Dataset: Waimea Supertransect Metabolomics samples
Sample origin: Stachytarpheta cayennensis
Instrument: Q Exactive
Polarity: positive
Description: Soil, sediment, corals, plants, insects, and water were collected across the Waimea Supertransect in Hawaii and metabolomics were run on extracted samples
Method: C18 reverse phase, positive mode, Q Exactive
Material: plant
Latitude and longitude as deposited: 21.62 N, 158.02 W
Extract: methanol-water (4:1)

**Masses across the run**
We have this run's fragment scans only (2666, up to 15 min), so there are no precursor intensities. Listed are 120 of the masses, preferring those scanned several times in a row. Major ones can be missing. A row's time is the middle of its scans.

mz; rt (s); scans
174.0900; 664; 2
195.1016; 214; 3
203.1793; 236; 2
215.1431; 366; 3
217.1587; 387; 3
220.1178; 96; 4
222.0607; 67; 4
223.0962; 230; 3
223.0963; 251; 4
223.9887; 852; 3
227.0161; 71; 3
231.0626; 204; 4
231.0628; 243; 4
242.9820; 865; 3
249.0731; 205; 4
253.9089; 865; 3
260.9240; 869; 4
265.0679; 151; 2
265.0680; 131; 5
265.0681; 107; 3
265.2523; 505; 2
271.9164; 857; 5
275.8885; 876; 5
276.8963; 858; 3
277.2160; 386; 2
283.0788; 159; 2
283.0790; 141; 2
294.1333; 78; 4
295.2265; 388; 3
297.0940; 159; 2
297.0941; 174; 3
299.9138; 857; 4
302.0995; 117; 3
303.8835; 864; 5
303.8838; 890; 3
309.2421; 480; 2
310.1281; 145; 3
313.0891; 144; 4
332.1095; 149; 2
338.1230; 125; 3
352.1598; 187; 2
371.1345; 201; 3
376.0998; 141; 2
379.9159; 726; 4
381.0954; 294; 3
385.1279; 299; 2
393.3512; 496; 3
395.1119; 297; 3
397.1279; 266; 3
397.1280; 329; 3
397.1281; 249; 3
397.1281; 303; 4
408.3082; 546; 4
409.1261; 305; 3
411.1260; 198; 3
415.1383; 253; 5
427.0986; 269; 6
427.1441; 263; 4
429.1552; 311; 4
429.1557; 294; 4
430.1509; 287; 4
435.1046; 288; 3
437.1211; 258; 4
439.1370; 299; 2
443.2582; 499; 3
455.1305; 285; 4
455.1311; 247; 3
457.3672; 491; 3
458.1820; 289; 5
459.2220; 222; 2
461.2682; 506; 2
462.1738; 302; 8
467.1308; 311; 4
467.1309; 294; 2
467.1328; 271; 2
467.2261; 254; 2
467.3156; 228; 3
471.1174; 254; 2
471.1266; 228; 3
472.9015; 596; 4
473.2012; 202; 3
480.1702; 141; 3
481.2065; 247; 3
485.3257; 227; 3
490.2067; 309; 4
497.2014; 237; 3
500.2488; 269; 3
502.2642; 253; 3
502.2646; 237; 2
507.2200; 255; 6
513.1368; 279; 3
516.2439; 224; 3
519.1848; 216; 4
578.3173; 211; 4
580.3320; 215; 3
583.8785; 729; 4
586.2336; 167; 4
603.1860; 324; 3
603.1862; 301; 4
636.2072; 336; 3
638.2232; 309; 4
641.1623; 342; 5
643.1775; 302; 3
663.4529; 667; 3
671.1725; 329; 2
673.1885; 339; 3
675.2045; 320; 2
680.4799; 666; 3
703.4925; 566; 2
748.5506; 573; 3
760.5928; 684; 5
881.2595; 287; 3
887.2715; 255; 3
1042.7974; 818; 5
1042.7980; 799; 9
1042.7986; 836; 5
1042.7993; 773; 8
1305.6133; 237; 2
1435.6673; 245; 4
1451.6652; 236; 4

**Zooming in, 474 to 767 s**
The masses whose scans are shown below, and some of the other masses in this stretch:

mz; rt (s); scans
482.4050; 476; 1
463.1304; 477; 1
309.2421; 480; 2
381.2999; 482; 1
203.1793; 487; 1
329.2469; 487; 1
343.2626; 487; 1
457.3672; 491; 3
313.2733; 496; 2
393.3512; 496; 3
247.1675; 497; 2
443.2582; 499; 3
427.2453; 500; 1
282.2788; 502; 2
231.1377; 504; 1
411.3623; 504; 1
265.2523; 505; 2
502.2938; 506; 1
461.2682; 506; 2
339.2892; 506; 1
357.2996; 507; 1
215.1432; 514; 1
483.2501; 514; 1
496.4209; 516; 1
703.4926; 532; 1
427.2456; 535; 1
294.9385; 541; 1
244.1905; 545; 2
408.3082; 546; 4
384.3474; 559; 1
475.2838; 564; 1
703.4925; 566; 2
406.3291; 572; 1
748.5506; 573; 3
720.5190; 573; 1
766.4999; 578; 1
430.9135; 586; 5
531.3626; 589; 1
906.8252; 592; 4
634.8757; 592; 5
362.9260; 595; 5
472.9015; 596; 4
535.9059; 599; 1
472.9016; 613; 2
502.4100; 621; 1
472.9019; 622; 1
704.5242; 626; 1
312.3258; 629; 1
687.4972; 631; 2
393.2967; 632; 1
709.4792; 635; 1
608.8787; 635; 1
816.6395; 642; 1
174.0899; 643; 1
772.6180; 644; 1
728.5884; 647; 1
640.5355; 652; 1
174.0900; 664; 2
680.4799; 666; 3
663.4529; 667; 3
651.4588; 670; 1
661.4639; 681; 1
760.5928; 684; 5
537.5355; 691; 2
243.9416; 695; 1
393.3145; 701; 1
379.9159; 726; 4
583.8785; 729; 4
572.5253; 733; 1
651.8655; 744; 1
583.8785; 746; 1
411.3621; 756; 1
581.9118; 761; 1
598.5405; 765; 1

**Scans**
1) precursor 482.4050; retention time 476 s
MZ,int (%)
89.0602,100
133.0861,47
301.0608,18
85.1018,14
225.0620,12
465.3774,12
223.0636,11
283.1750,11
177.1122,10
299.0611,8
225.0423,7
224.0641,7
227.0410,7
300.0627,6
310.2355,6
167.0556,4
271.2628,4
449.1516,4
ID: Ion C25H56NO7+, likely [M+NH4]+ of C25H52O7; structure open. Class: Organooxygen compounds.
Peaks: 85.1018 C6H13+; 167.0556 C5H11O6+; 283.1750 C12H27O7+

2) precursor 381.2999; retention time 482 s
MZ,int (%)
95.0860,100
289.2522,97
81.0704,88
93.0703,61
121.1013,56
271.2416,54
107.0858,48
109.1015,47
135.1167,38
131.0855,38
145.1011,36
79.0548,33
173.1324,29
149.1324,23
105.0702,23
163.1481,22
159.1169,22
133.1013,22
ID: Ion C23H41O4+, likely [M+H]+ of C23H40O4; structure open.
Peaks: 79.0548 C6H7+; 81.0704 C6H9+; 93.0703 C7H9+; 95.0860 C7H11+; 105.0702 C8H9+; 107.0858 C8H11+; 109.1015 C8H13+; 121.1013 C9H13+; 131.0855 C10H11+; 133.1013 C10H13+; 135.1167 C10H15+; 145.1011 C11H13+; 149.1324 C11H17+; 159.1169 C12H15+; 163.1481 C12H19+; 173.1324 C13H17+; 271.2416 C20H31+; 289.2522 C20H33O+ loss of C3H8O3

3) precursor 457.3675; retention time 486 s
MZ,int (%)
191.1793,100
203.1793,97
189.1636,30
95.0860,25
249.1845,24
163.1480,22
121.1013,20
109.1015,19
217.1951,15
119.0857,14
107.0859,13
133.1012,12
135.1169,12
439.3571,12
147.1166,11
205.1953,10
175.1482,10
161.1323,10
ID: Ion C30H49O3+, likely [M+H]+ of C30H48O3; structure open. Class: Prenol lipids.
Peaks: 95.0860 C7H11+; 107.0859 C8H11+; 109.1015 C8H13+; 119.0857 C9H11+; 121.1013 C9H13+; 133.1012 C10H13+; 135.1169 C10H15+; 147.1166 C11H15+; 161.1323 C12H17+; 163.1480 C12H19+; 175.1482 C13H19+; 189.1636 C14H21+; 191.1793 C14H23+; 203.1793 C15H23+; 205.1953 C15H25+; 217.1951 C16H25+; 249.1845 C16H25O2+; 439.3571 C30H47O2+ loss of H2O

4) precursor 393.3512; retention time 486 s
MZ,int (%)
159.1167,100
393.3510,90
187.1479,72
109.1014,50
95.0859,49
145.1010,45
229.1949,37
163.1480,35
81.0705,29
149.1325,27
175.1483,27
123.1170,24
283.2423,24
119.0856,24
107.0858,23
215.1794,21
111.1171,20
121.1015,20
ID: Ion formula C29H45+; adduct and structure open.
Peaks: 81.0705 C6H9+; 95.0859 C7H11+; 107.0858 C8H11+; 109.1014 C8H13+; 111.1171 C8H15+; 119.0856 C9H11+; 121.1015 C9H13+; 123.1170 C9H15+; 145.1010 C11H13+; 149.1325 C11H17+; 159.1167 C12H15+; 163.1480 C12H19+; 175.1483 C13H19+; 187.1479 C14H19+; 215.1794 C16H23+; 229.1949 C17H25+; 283.2423 C21H31+; 393.3510 C29H45+ precursor

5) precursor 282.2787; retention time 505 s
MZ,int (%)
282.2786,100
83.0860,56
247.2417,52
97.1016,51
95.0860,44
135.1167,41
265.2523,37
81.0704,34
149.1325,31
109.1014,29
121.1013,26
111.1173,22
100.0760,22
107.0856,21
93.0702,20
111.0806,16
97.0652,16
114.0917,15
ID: A weak lead: FA 18:1 amide, C18H35NO, [M+H]+.
Peaks: 81.0704 C6H9+; 83.0860 C6H11+; 93.0702 C7H9+; 95.0860 C7H11+; 97.0652 C6H9O+; 97.1016 C7H13+; 100.0760 C5H10NO+; 107.0856 C8H11+; 109.1014 C8H13+; 111.0806 C7H11O+; 111.1173 C8H15+; 114.0917 C6H12NO+; 121.1013 C9H13+; 135.1167 C10H15+; 149.1325 C11H17+; 247.2417 C18H31+ loss of H2O + NH3; 265.2523 C18H33O+ loss of NH3; 282.2786 C18H36NO+ precursor

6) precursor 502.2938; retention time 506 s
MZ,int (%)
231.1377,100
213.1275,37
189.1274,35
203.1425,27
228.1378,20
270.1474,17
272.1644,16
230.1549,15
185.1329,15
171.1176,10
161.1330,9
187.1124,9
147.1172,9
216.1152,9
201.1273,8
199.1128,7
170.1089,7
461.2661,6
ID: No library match. Tentative formulas, best first: C24H44N3O6S+ 0.15; C25H45NO7P+ 0.10. By mass alone: 171.1176 C13H15+, 161.1330 C12H17+, 147.1172 C11H15+.

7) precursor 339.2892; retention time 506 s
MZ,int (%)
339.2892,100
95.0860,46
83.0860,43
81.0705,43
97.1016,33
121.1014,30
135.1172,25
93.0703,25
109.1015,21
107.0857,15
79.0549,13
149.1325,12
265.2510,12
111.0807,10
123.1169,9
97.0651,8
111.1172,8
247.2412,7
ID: Ion formula C21H39O3+; adduct and structure open. Class: Glycerolipids.
Peaks: 79.0549 C6H7+; 81.0705 C6H9+; 83.0860 C6H11+; 93.0703 C7H9+; 95.0860 C7H11+; 97.0651 C6H9O+; 97.1016 C7H13+; 107.0857 C8H11+; 109.1015 C8H13+; 111.0807 C7H11O+; 111.1172 C8H15+; 121.1014 C9H13+; 123.1169 C9H15+; 135.1172 C10H15+; 149.1325 C11H17+; 339.2892 C21H39O3+ precursor

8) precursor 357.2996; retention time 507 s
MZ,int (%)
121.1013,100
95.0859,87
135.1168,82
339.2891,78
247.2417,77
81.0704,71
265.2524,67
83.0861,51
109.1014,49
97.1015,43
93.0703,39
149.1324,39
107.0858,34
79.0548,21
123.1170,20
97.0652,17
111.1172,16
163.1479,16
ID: Lipid MG 18:1 (C21H40O4, [M+H]+), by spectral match. Double-bond position and branching are not determined. Belongs to monoacylglycerol.
Peaks: 81.0704 C6H9+; 83.0861 C6H11+; 93.0703 C7H9+; 95.0859 C7H11+; 97.0652 C6H9O+; 97.1015 C7H13+; 107.0858 C8H11+; 109.1014 C8H13+; 111.1172 C8H15+; 121.1013 C9H13+; 123.1170 C9H15+; 135.1168 C10H15+; 149.1324 C11H17+; 163.1479 C12H19+; 247.2417 C18H31+; 265.2524 C18H33O+ loss of C3H8O3; 339.2891 C21H39O3+ loss of H2O

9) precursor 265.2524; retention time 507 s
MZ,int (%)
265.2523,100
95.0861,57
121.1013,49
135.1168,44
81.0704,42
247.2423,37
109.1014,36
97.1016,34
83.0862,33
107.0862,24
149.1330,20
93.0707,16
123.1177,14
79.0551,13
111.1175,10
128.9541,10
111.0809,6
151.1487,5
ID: Comes out with scan 5, and together they fit one molecule, C18H35NO, as [M+H]+ there and [M+H-NH3]+ here. The ion is then C18H33O+.
Peaks: 79.0551 C6H7+; 81.0704 C6H9+; 83.0862 C6H11+; 93.0707 C7H9+; 95.0861 C7H11+; 97.1016 C7H13+; 107.0862 C8H11+; 109.1014 C8H13+; 111.0809 C7H11O+; 111.1175 C8H15+; 121.1013 C9H13+; 123.1177 C9H15+; 135.1168 C10H15+; 149.1330 C11H17+; 151.1487 C11H19+; 247.2423 C18H31+ loss of H2O; 265.2523 C18H33O+ precursor

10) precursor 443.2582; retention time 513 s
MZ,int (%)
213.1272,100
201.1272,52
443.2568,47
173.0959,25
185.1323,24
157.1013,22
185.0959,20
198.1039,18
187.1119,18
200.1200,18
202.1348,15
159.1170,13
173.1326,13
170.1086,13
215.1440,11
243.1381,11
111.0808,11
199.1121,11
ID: Level 4: C30H35O3+.
Peaks: 111.0808 C7H11O+; 157.1013 C12H13+; 159.1170 C12H15+; 170.1086 C13H14+•; 173.0959 C12H13O+; 173.1326 C13H17+; 185.0959 C13H13O+; 185.1323 C14H17+; 187.1119 C13H15O+; 198.1039 C14H14O+•; 199.1121 C14H15O+; 200.1200 C14H16O+•; 201.1272 C14H17O+; 202.1348 C14H18O+•; 213.1272 C15H17O+; 215.1440 C15H19O+; 243.1381 C16H19O2+; 443.2568 C30H35O3+ precursor

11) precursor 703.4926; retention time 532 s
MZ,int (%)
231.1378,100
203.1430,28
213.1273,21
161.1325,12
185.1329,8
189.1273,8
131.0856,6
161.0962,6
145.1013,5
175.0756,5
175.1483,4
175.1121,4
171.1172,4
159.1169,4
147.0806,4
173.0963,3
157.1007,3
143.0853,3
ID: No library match. Tentative formulas, best first: C45H67O6+ 0.79. Top candidate: [M+H]+ of C45H66O6. Under C45H67O6+: fragment formulas: 231.1378 C15H19O2+, 213.1273 C15H17O+, 203.1430 C14H19O+, 189.1273 C13H17O+, 185.1329 C14H17+, 175.0756 C11H11O2+, 161.1325 C12H17+, 161.0962 C11H13O+, 145.1013 C11H13+, 131.0856 C10H11+.

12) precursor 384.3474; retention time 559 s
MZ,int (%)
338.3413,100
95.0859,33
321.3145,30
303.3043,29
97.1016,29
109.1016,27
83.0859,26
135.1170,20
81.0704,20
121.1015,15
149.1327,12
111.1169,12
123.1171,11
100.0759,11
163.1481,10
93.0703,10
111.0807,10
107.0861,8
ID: Ion C23H46NO3+, likely [M+H]+ of C23H45NO3; structure open.
Peaks: 81.0704 C6H9+; 83.0859 C6H11+; 93.0703 C7H9+; 95.0859 C7H11+; 97.1016 C7H13+; 100.0759 C5H10NO+; 107.0861 C8H11+; 109.1016 C8H13+; 111.0807 C7H11O+; 111.1169 C8H15+; 121.1015 C9H13+; 123.1171 C9H15+; 135.1170 C10H15+; 149.1327 C11H17+; 163.1481 C12H19+; 303.3043 C22H39+; 338.3413 C22H44NO+ loss of CH2O2
Candidates for C23H45NO3 [M+H]+, with the chance of each: 23-amino-23-oxotricosanoic acid, NC(=O)CCCCCCCCCCCCCCCCCCCCCC(=O)O: 0.14; not listed: 0.86

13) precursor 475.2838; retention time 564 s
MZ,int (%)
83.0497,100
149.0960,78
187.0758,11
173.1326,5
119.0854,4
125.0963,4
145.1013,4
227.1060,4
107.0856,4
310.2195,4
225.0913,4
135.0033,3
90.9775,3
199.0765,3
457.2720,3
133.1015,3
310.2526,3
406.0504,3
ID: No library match. Formula: undetermined. By mass alone: 149.0960 C10H13O+, 83.0497 C5H7O+.

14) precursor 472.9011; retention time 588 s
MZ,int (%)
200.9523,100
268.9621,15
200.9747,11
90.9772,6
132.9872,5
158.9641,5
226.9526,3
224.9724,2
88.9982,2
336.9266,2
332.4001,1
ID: Reads as inorganic or metal-containing ion.

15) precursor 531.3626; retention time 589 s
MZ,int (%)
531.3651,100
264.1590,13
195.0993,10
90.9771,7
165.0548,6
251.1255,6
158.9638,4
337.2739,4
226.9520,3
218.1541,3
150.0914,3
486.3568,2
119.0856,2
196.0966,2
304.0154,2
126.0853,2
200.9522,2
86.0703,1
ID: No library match. Formula: undetermined. By mass alone: 150.0914 C9H12NO+, 119.0856 C9H11+.

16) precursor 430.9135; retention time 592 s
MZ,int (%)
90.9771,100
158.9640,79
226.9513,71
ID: Reads as salt cluster ion.

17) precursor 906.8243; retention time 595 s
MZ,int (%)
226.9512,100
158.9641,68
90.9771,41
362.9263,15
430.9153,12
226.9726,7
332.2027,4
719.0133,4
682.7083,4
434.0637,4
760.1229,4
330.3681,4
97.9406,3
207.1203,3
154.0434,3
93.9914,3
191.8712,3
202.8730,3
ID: Reads as salt cluster ion. This scan alone may not settle the call.

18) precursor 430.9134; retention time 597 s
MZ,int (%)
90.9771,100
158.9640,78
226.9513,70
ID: Reads as salt cluster ion.

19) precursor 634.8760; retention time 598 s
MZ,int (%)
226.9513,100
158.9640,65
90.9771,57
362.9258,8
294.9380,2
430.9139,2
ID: Reads as salt cluster ion.

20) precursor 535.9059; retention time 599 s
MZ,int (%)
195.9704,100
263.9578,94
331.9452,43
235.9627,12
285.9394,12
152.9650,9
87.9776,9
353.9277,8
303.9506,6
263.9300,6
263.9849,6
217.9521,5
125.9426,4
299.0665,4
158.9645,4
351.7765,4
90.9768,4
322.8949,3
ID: Reads as inorganic or metal-containing ion.

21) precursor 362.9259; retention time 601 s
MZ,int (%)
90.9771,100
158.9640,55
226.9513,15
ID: Reads as salt cluster ion.

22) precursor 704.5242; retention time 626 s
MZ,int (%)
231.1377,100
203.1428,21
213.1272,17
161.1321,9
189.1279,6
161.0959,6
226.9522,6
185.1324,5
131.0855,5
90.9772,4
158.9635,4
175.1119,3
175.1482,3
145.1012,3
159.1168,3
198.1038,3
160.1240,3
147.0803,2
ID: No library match. Tentative formulas, best first: C45H70NO5+ 0.55; C38H75NO8P+ 0.15. Under C45H70NO5+: fragment formulas: 231.1377 C15H19O2+, 213.1272 C15H17O+, 203.1428 C14H19O+, 189.1279 C13H17O+, 185.1324 C14H17+, 161.1321 C12H17+, 161.0959 C11H13O+, 131.0855 C10H11+.

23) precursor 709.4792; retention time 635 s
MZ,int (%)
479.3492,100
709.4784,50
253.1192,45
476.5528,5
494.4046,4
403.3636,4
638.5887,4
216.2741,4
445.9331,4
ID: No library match. Tentative formulas, best first: C42H65N2O7+ 0.09.

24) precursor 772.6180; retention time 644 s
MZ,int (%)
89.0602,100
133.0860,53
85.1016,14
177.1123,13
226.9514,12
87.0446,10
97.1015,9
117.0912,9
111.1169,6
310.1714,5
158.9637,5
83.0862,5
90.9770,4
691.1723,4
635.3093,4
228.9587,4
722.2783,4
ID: [M+NH4]+ of C40H82O12; probably CCCCCCCCCCCCCCCCCCOCCOCCOCCOCCOCCOCCOCCOCCOCCOCCOCCO or a near isomer. Class: Organooxygen compounds.
Peaks: 83.0862 C6H11+; 85.1016 C6H13+; 87.0446 C4H7O2+; 89.0602 C4H9O2+; 97.1015 C7H13+; 111.1169 C8H15+; 117.0912 C6H13O2+; 133.0860 C6H13O3+; 177.1123 C8H17O4+

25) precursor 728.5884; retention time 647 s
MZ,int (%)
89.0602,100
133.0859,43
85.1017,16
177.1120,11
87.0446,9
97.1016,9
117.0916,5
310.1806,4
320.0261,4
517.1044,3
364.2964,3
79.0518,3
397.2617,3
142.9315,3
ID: [M+NH4]+ of C38H78O11; a weak lead is CCCCCCCCCCCCCCCCCCOCCOCCOCCOCCOCCOCCOCCOCCOCCOCCO or something close to it. Class: Organooxygen compounds.
Peaks: 85.1017 C6H13+; 87.0446 C4H7O2+; 97.1016 C7H13+; 117.0916 C6H13O2+

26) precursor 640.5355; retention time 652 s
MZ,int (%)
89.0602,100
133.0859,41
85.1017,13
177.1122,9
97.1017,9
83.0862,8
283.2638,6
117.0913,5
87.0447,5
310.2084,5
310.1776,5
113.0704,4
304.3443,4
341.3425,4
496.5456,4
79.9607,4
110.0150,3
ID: [M+NH4]+ of C34H70O9; a weak lead is CCCCCCCCCCCCCCCCCCOCCOCCOCCOCCOCCOCCOCCOCCO or something close to it. Class: Organooxygen compounds.
Peaks: 83.0862 C6H11+; 85.1017 C6H13+; 87.0447 C4H7O2+; 97.1017 C7H13+; 117.0913 C6H13O2+; 283.2638 C18H35O2+

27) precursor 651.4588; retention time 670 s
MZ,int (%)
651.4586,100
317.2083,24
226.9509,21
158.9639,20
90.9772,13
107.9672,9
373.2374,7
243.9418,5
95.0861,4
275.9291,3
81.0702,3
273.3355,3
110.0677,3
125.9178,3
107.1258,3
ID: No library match. Formula: undetermined. By mass alone: 95.0861 C7H11+, 81.0702 C6H9+.

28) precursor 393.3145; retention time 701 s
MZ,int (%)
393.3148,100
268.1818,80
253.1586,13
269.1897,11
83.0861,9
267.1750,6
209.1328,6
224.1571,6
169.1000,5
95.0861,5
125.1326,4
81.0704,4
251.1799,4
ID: [M+H]+ of C28H40O; best candidate, uncertain: Ergosta-4,6,8(14),22-tetraen-3-one, CC(C)C(C)C=CC(C)C1CCC2=C3C=CC4=CC(=O)CCC4(C)C3CCC21C.
Peaks: 81.0704 C6H9+; 83.0861 C6H11+; 95.0861 C7H11+; 125.1326 C9H17+; 209.1328 C16H17+; 251.1799 C19H23+; 253.1586 C18H21O+; 267.1750 C19H23O+; 268.1818 C19H24O+•; 269.1897 C19H25O+; 393.3148 C28H41O+ precursor
Candidates for C28H40O [M+H]+, with the chance of each: Ergosta-4,6,8(14),22-tetraen-3-one, CC(C)C(C)C=CC(C)C1CCC2=C3C=CC4=CC(=O)CCC4(C)C3CCC21C: 0.51; not listed: 0.49

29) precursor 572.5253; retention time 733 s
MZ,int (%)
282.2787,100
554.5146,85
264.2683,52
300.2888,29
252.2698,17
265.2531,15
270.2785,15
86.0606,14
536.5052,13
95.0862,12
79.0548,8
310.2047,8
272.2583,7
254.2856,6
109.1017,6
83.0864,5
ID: A weak lead: Cer 34:0;O4, C34H69NO5, [M+H]+.
Peaks: 79.0548 C6H7+; 83.0864 C6H11+; 86.0606 C4H8NO+; 95.0862 C7H11+; 109.1017 C8H13+; 252.2698 C17H34N+; 264.2683 C18H34N+; 265.2531 C18H33O+; 272.2583 C16H34NO2+; 282.2787 C18H36NO+; 536.5052 C34H66NO3+ loss of 2 H2O; 554.5146 C34H68NO4+ loss of H2O

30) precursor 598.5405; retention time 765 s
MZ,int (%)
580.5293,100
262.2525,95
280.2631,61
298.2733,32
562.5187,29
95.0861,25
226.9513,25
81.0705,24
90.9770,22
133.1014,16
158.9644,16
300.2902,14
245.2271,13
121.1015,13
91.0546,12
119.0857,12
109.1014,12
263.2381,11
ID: Likely the lipid Cer 36:1;O4 (C36H71NO5, [M+H]+).
Peaks: 81.0705 C6H9+; 91.0546 C7H7+; 95.0861 C7H11+; 109.1014 C8H13+; 119.0857 C9H11+; 121.1015 C9H13+; 133.1014 C10H13+; 245.2271 C18H29+; 262.2525 C18H32N+; 263.2381 C18H31O+; 280.2631 C18H34NO+; 300.2902 C18H38NO2+; 562.5187 C36H68NO3+ loss of 2 H2O; 580.5293 C36H70NO4+ loss of H2O

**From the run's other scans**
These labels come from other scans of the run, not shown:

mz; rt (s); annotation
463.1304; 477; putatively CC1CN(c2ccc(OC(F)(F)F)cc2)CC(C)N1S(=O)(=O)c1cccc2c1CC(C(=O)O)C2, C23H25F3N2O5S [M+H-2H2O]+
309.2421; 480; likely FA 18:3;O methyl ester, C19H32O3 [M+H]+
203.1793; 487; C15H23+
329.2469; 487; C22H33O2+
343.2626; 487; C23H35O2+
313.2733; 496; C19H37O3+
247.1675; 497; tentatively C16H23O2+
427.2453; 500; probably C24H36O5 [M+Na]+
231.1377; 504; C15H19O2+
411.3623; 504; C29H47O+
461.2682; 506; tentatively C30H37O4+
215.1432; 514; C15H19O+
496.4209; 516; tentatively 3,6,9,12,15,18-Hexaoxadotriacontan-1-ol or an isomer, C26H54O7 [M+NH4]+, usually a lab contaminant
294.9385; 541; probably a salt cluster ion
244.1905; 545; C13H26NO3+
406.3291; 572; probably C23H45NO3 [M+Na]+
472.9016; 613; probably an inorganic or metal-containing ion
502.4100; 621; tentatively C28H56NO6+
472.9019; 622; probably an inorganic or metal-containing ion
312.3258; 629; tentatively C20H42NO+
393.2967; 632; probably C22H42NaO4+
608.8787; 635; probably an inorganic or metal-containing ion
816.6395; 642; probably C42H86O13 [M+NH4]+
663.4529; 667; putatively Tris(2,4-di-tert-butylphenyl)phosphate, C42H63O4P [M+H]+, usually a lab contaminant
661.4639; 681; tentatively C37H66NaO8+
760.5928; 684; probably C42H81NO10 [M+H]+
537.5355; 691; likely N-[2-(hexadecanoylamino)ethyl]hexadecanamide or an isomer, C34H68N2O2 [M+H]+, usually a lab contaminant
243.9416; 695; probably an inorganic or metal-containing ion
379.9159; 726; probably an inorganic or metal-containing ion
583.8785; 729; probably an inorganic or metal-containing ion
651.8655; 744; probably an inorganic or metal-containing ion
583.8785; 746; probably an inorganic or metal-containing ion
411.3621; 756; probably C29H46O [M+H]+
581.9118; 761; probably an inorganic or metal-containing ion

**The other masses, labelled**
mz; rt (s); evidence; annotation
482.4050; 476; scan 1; probably C25H52O7 [M+NH4]+
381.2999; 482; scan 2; probably C23H40O4 [M+H]+
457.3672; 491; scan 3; probably C30H48O3 [M+H]+
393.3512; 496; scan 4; C29H45+
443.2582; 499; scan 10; C30H35O3+
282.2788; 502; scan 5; tentatively FA 18:1 amide, C18H35NO [M+H]+, usually a lab contaminant
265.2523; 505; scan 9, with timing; probably [M+H-NH3]+ of the molecule that gives 282.2788 (tentatively FA 18:1 amide), usually a lab contaminant
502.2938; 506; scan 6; unknown
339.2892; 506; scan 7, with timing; probably [M+H-H2O]+ of the molecule that gives 357.2996 (putatively MG 18:1)
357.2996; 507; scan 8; putatively MG 18:1, C21H40O4 [M+H]+
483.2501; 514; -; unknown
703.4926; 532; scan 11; unknown
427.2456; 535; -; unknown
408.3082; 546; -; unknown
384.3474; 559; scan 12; probably C23H45NO3 [M+H]+
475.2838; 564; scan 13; unknown
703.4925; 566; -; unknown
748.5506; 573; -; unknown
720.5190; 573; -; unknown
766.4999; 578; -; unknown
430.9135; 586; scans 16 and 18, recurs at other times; probably a salt cluster ion (perhaps background, or a peak's tail)
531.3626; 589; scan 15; unknown
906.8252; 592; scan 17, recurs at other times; probably a salt cluster ion (perhaps background, or a peak's tail)
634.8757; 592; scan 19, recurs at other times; probably a salt cluster ion (perhaps background, or a peak's tail)
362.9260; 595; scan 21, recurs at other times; probably a salt cluster ion (perhaps background, or a peak's tail)
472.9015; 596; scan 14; probably an inorganic or metal-containing ion
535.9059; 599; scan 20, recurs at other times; probably an inorganic or metal-containing ion (perhaps background, or a peak's tail)
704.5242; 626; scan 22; unknown
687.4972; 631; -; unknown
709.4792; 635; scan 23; unknown
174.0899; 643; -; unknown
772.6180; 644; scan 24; likely CCCCCCCCCCCCCCCCCCOCCOCCOCCOCCOCCOCCOCCOCCOCCOCCOCCO or an isomer, C40H82O12 [M+NH4]+, usually a lab contaminant
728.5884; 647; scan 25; tentatively CCCCCCCCCCCCCCCCCCOCCOCCOCCOCCOCCOCCOCCOCCOCCOCCO or an isomer, C38H78O11 [M+NH4]+, usually a lab contaminant
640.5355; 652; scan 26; tentatively CCCCCCCCCCCCCCCCCCOCCOCCOCCOCCOCCOCCOCCOCCO or an isomer, C34H70O9 [M+NH4]+, usually a lab contaminant
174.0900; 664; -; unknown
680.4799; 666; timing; probably [M+NH4]+ of the molecule that gives 663.4529 (putatively Tris(2,4-di-tert-butylphenyl)phosphate), usually a lab contaminant
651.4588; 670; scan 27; unknown
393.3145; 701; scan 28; tentatively Ergosta-4,6,8(14),22-tetraen-3-one, C28H40O [M+H]+
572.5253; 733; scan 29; tentatively Cer 34:0;O4, C34H69NO5 [M+H]+
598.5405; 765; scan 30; likely Cer 36:1;O4, C36H71NO5 [M+H]+

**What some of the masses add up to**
- At 502 s, 2 masses probably come from one molecule, tentatively FA 18:1 amide (C18H35NO), usually a lab contaminant: 282.2788 [M+H]+ and 265.2523 [M+H-NH3]+.
- At 507 s, 2 masses probably come from one molecule, putatively MG 18:1 (C21H40O4): 357.2996 [M+H]+ and 339.2892 [M+H-H2O]+.
- At 667 s, 2 masses probably come from one molecule, putatively Tris(2,4-di-tert-butylphenyl)phosphate (C42H63O4P), usually a lab contaminant: 663.4529 [M+H]+ and 680.4799 [M+NH4]+.